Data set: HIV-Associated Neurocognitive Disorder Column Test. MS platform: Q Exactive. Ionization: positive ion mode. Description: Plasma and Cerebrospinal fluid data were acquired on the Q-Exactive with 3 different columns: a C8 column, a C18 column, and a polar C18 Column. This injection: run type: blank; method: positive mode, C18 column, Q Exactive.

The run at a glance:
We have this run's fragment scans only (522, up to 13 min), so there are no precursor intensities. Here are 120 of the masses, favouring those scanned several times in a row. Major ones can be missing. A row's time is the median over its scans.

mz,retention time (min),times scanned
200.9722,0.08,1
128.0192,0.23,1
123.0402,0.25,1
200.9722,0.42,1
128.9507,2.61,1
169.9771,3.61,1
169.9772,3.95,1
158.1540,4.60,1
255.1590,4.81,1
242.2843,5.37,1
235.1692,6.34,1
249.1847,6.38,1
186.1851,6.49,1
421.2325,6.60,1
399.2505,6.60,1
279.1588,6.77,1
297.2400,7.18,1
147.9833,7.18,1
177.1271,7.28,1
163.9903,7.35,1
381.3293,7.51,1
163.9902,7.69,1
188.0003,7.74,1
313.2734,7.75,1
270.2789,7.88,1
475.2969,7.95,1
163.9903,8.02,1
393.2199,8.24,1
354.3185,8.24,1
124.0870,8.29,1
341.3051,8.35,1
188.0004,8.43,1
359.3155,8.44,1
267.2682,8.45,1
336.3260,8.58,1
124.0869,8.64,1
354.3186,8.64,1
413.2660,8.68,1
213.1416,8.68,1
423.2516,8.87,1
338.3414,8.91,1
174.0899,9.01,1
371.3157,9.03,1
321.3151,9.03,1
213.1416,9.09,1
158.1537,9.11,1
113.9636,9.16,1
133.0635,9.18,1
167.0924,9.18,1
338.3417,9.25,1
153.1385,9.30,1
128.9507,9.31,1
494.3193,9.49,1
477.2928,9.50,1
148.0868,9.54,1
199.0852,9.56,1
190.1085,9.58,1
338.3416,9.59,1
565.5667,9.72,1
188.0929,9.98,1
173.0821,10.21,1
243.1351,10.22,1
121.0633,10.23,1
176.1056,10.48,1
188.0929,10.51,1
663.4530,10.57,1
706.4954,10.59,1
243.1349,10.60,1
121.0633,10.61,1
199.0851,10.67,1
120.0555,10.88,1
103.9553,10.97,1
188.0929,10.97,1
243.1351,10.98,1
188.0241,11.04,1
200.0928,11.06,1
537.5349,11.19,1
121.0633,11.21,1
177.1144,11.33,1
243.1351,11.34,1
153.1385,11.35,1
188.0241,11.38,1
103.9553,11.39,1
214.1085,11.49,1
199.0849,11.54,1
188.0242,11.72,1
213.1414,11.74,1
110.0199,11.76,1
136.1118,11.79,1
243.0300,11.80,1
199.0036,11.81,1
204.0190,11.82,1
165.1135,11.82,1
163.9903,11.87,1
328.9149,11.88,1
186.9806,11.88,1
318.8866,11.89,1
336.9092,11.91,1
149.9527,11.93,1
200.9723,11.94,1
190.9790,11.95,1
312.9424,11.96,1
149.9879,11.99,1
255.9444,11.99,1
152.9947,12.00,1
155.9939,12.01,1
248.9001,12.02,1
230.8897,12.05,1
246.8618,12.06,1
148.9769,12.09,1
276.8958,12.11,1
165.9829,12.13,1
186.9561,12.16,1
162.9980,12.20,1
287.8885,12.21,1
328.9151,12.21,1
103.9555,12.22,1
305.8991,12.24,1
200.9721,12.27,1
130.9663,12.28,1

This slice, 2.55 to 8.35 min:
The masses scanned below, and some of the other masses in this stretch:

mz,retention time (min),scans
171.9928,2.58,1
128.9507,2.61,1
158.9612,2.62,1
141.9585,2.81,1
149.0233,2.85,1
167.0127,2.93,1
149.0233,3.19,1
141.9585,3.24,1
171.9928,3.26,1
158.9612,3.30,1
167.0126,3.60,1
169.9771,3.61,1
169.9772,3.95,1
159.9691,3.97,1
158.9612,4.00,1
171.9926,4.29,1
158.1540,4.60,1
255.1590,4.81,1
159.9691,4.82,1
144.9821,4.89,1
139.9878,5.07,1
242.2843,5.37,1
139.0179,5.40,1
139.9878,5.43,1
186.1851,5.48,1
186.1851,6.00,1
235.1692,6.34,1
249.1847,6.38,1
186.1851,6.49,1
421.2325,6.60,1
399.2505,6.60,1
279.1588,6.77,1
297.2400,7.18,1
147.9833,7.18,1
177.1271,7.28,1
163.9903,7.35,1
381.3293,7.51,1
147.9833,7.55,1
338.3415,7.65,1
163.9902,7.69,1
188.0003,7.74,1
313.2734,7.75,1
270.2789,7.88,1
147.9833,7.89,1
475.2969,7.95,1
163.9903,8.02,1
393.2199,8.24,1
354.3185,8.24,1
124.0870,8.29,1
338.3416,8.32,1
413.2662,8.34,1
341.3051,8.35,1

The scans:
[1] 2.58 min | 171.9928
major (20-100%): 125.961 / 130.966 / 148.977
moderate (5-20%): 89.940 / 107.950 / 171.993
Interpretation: Reads as inorganic or metal-containing ion.

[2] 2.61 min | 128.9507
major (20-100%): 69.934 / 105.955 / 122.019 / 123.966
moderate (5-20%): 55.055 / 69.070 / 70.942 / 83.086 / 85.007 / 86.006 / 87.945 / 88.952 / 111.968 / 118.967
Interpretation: No confident formula. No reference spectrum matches.

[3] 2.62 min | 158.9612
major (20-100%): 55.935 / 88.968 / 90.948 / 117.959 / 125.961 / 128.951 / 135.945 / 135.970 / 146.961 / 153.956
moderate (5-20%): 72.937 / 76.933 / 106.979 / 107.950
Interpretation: Reads as inorganic or metal-containing ion.

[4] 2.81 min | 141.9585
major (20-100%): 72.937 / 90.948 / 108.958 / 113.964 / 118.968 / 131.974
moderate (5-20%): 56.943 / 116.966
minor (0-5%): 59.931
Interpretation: Reads as inorganic or metal-containing ion.

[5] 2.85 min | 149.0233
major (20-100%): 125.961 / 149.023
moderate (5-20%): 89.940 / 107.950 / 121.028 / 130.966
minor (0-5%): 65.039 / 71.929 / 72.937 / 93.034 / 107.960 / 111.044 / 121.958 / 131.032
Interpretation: Reads as inorganic or metal-containing ion.

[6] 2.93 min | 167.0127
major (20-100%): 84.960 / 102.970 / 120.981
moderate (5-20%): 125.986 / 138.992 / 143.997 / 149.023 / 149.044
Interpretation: Reads as inorganic or metal-containing ion.

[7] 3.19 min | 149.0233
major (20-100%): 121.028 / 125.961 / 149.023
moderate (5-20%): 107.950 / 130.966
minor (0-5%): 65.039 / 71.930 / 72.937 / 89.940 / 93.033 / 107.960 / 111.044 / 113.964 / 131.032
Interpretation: Reads as inorganic or metal-containing ion.

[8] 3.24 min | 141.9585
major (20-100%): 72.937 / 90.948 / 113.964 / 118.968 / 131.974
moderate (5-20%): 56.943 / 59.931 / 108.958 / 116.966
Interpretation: Reads as inorganic or metal-containing ion.

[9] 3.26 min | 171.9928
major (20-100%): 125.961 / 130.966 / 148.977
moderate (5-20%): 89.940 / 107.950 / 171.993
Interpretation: Reads as inorganic or metal-containing ion.

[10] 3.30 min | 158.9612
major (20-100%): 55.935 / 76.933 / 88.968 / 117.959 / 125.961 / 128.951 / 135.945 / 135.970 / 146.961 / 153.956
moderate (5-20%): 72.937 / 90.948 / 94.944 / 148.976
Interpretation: Reads as inorganic or metal-containing ion.

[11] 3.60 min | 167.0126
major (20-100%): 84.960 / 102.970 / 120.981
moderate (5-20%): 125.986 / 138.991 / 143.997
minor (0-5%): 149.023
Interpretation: Reads as inorganic or metal-containing ion.

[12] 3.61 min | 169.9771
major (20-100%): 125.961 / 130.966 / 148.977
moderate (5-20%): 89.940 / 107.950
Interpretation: Reads as inorganic or metal-containing ion.

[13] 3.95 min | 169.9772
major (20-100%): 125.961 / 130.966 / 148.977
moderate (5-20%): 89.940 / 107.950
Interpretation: Reads as inorganic or metal-containing ion.

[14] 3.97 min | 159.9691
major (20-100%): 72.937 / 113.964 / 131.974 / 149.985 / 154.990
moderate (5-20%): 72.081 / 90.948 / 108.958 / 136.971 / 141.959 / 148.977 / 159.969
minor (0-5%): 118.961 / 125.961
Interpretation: Reads as inorganic or metal-containing ion.

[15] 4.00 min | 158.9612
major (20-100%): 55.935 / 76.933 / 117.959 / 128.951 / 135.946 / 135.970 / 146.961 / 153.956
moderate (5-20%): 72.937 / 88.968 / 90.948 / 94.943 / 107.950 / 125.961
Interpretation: Reads as inorganic or metal-containing ion.

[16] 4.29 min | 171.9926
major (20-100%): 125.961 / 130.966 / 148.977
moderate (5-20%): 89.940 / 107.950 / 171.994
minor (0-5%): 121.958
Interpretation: Reads as inorganic or metal-containing ion.

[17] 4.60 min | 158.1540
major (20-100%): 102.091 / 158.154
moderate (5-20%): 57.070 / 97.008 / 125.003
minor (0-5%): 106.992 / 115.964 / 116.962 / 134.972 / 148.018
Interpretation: C9H20NO+; most likely C9H19NO as [M+H]+. No structure assigned.
Fragment ions:
m/z 57.070 C4H9+
m/z 102.091 C5H12NO+ (C4H8 lost)
m/z 158.154 precursor

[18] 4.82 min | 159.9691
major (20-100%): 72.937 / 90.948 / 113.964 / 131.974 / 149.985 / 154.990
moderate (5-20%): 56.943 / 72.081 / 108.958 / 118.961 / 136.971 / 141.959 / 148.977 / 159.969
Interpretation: Reads as inorganic or metal-containing ion.

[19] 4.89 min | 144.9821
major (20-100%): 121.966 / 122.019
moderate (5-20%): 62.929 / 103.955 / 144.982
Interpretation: Reads as inorganic or metal-containing ion.

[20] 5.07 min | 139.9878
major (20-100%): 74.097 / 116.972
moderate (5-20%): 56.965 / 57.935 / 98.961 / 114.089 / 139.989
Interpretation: Reads as inorganic or metal-containing ion.

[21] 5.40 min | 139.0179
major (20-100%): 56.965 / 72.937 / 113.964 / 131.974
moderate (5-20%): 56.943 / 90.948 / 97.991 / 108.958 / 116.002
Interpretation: Reads as inorganic or metal-containing ion.

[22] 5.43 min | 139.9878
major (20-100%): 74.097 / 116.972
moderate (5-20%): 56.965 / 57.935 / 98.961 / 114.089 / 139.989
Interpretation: Reads as inorganic or metal-containing ion.

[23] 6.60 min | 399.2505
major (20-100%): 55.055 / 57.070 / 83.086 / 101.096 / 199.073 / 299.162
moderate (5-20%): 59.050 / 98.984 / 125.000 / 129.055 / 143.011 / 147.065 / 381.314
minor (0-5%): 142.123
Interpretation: Best structure, with high confidence: Tri(butoxyethyl)phosphate, CCCCOCCOP(=O)(OCCOCCCC)OCCOCCCC (C18H39O7P, [M+H]+). Class: Organic phosphoric acids and derivatives.
Fragment ions:
m/z 55.055 C4H7+
m/z 57.070 C4H9+
m/z 59.050 C3H7O+
m/z 83.086 C6H11+
m/z 98.984 H4O4P+
m/z 101.096 C6H13O+
m/z 125.000 C2H6O4P+
m/z 129.055 C6H9O3+
m/z 143.011 C2H8O5P+
m/z 147.065 C6H11O4+
m/z 199.073 C6H16O5P+
m/z 299.162 C12H28O6P+
Possible structures for C18H39O7P [M+H]+ (probability):
Tri(butoxyethyl)phosphate, CCCCOCCOP(=O)(OCCOCCCC)OCCOCCCC, p=97%
none of these, p=3%

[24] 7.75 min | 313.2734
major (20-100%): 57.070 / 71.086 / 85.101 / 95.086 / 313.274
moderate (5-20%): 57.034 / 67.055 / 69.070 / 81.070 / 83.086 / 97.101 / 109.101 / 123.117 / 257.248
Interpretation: The ion is C19H37O3+. Class: Glycerolipids.
Fragment ions:
m/z 57.034 C3H5O+
m/z 57.070 C4H9+
m/z 67.055 C5H7+
m/z 69.070 C5H9+
m/z 71.086 C5H11+
m/z 81.070 C6H9+
m/z 83.086 C6H11+
m/z 85.101 C6H13+
m/z 95.086 C7H11+
m/z 97.101 C7H13+
m/z 109.101 C8H13+
m/z 123.117 C9H15+
m/z 257.248 C16H33O2+ (C3H4O lost)
m/z 313.274 precursor

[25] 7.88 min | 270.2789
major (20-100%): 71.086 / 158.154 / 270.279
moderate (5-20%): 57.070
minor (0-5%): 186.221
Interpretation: C17H36NO+; most likely C17H35NO as [M+H]+. No structure assigned.
Fragment ions:
m/z 57.070 C4H9+
m/z 71.086 C5H11+
m/z 158.154 C9H20NO+
m/z 186.221 C12H28N+ (C5H8O lost)
m/z 270.279 precursor
Possible structures for C17H35NO [M+H]+ (probability):
N,N-bis(2-ethylhexyl)formamide, CCCCC(CC)CN(C=O)CC(CC)CCCC, p=28%
N,N-dioctylformamide, CCCCCCCCN(C=O)CCCCCCCC, p=6%
N-octylnonanamide, CCCCCCCCNC(=O)CCCCCCCC, p=4%
none of these, p=62%

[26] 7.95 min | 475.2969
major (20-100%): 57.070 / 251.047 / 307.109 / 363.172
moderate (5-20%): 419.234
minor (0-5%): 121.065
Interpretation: C28H44O4P+; most likely C28H43O4P as [M+H]+. No structure assigned. Class: Organic phosphoric acids and derivatives.
Fragment ions:
m/z 57.070 C4H9+
m/z 121.065 C8H9O+
m/z 251.047 C12H12O4P+
m/z 307.109 C16H20O4P+
m/z 363.172 C20H28O4P+
m/z 419.234 C24H36O4P+ (C4H8 lost)
Possible structures for C28H43O4P [M+H]+ (probability):
bis(2,4-ditert-butylphenyl) hydrogen phosphate, CC(C)(C)c1ccc(OP(=O)(O)Oc2ccc(C(C)(C)C)cc2C(C)(C)C)c(C(C)(C)C)c1, p=42%
none of these, p=58%

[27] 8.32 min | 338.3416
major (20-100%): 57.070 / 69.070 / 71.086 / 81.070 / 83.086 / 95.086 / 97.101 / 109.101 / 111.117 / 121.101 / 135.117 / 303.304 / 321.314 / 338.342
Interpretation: C22H43NO, seen as [M+H]+: FA 22:1 amide. The chain is known only by its carbons and double bonds. Class: fatty acid amide.
Fragment ions:
m/z 57.070 C4H9+
m/z 69.070 C5H9+
m/z 71.086 C5H11+
m/z 81.070 C6H9+
m/z 83.086 C6H11+
m/z 95.086 C7H11+
m/z 97.101 C7H13+
m/z 109.101 C8H13+
m/z 111.117 C8H15+
m/z 121.101 C9H13+
m/z 135.117 C10H15+
m/z 303.304 C22H39+ (H2O + NH3 lost)
m/z 321.314 C22H41O+ (NH3 lost)
m/z 338.342 precursor

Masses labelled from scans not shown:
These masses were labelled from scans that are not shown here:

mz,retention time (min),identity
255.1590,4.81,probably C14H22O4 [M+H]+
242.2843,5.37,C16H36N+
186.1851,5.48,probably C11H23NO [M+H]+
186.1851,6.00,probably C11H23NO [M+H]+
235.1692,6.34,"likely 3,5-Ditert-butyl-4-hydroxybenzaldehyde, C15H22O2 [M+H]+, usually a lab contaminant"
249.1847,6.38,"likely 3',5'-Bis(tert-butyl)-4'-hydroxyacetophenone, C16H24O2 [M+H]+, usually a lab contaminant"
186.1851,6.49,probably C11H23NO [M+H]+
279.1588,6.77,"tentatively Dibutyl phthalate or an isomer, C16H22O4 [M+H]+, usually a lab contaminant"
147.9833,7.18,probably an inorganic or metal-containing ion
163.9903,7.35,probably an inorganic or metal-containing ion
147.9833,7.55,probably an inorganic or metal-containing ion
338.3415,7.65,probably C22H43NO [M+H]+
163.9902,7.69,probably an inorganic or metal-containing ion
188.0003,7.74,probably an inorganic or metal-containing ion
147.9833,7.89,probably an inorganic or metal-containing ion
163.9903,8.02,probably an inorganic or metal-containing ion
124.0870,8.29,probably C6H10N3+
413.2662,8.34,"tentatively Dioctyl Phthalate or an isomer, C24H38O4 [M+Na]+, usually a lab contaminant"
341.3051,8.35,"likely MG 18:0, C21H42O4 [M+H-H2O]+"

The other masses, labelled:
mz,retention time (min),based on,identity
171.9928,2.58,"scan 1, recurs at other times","probably an inorganic or metal-containing ion (perhaps background, or a peak's tail)"
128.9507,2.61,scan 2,unknown
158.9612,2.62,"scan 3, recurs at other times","probably an inorganic or metal-containing ion (perhaps background, or a peak's tail)"
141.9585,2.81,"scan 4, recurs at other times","probably an inorganic or metal-containing ion (perhaps background, or a peak's tail)"
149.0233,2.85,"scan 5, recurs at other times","probably an inorganic or metal-containing ion (perhaps background, or a peak's tail)"
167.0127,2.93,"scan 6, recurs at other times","probably an inorganic or metal-containing ion (perhaps background, or a peak's tail)"
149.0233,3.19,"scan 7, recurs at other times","probably an inorganic or metal-containing ion (perhaps background, or a peak's tail)"
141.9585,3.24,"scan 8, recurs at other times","probably an inorganic or metal-containing ion (perhaps background, or a peak's tail)"
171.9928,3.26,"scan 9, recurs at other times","probably an inorganic or metal-containing ion (perhaps background, or a peak's tail)"
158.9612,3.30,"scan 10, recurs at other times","probably an inorganic or metal-containing ion (perhaps background, or a peak's tail)"
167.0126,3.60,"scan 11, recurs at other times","probably an inorganic or metal-containing ion (perhaps background, or a peak's tail)"
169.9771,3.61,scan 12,probably an inorganic or metal-containing ion
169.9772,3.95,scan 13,probably an inorganic or metal-containing ion
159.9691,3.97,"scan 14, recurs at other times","probably an inorganic or metal-containing ion (perhaps background, or a peak's tail)"
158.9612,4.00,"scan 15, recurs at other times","probably an inorganic or metal-containing ion (perhaps background, or a peak's tail)"
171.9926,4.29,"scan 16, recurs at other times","probably an inorganic or metal-containing ion (perhaps background, or a peak's tail)"
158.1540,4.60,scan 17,probably C9H19NO [M+H]+
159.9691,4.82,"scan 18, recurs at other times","probably an inorganic or metal-containing ion (perhaps background, or a peak's tail)"
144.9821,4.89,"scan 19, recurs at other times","probably an inorganic or metal-containing ion (perhaps background, or a peak's tail)"
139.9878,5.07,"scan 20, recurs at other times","probably an inorganic or metal-containing ion (perhaps background, or a peak's tail)"
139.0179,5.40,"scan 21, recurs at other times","probably an inorganic or metal-containing ion (perhaps background, or a peak's tail)"
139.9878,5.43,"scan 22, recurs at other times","probably an inorganic or metal-containing ion (perhaps background, or a peak's tail)"
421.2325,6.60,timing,"probably [M+Na]+ of the molecule that gives 399.2505 (Tri(butoxyethyl)phosphate), usually a lab contaminant"
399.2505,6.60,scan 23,"Tri(butoxyethyl)phosphate, C18H39O7P [M+H]+, usually a lab contaminant"
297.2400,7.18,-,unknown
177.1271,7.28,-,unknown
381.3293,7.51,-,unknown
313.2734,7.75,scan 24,C19H37O3+
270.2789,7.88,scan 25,probably C17H35NO [M+H]+
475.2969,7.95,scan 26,probably C28H43O4P [M+H]+
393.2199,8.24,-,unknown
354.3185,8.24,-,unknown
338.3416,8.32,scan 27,"putatively FA 22:1 amide, C22H43NO [M+H]+, usually a lab contaminant"

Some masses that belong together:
- At 6.60 min, 2 masses probably come from one molecule, Tri(butoxyethyl)phosphate (C18H39O7P), usually a lab contaminant: 399.2505 [M+H]+ and 421.2325 [M+Na]+.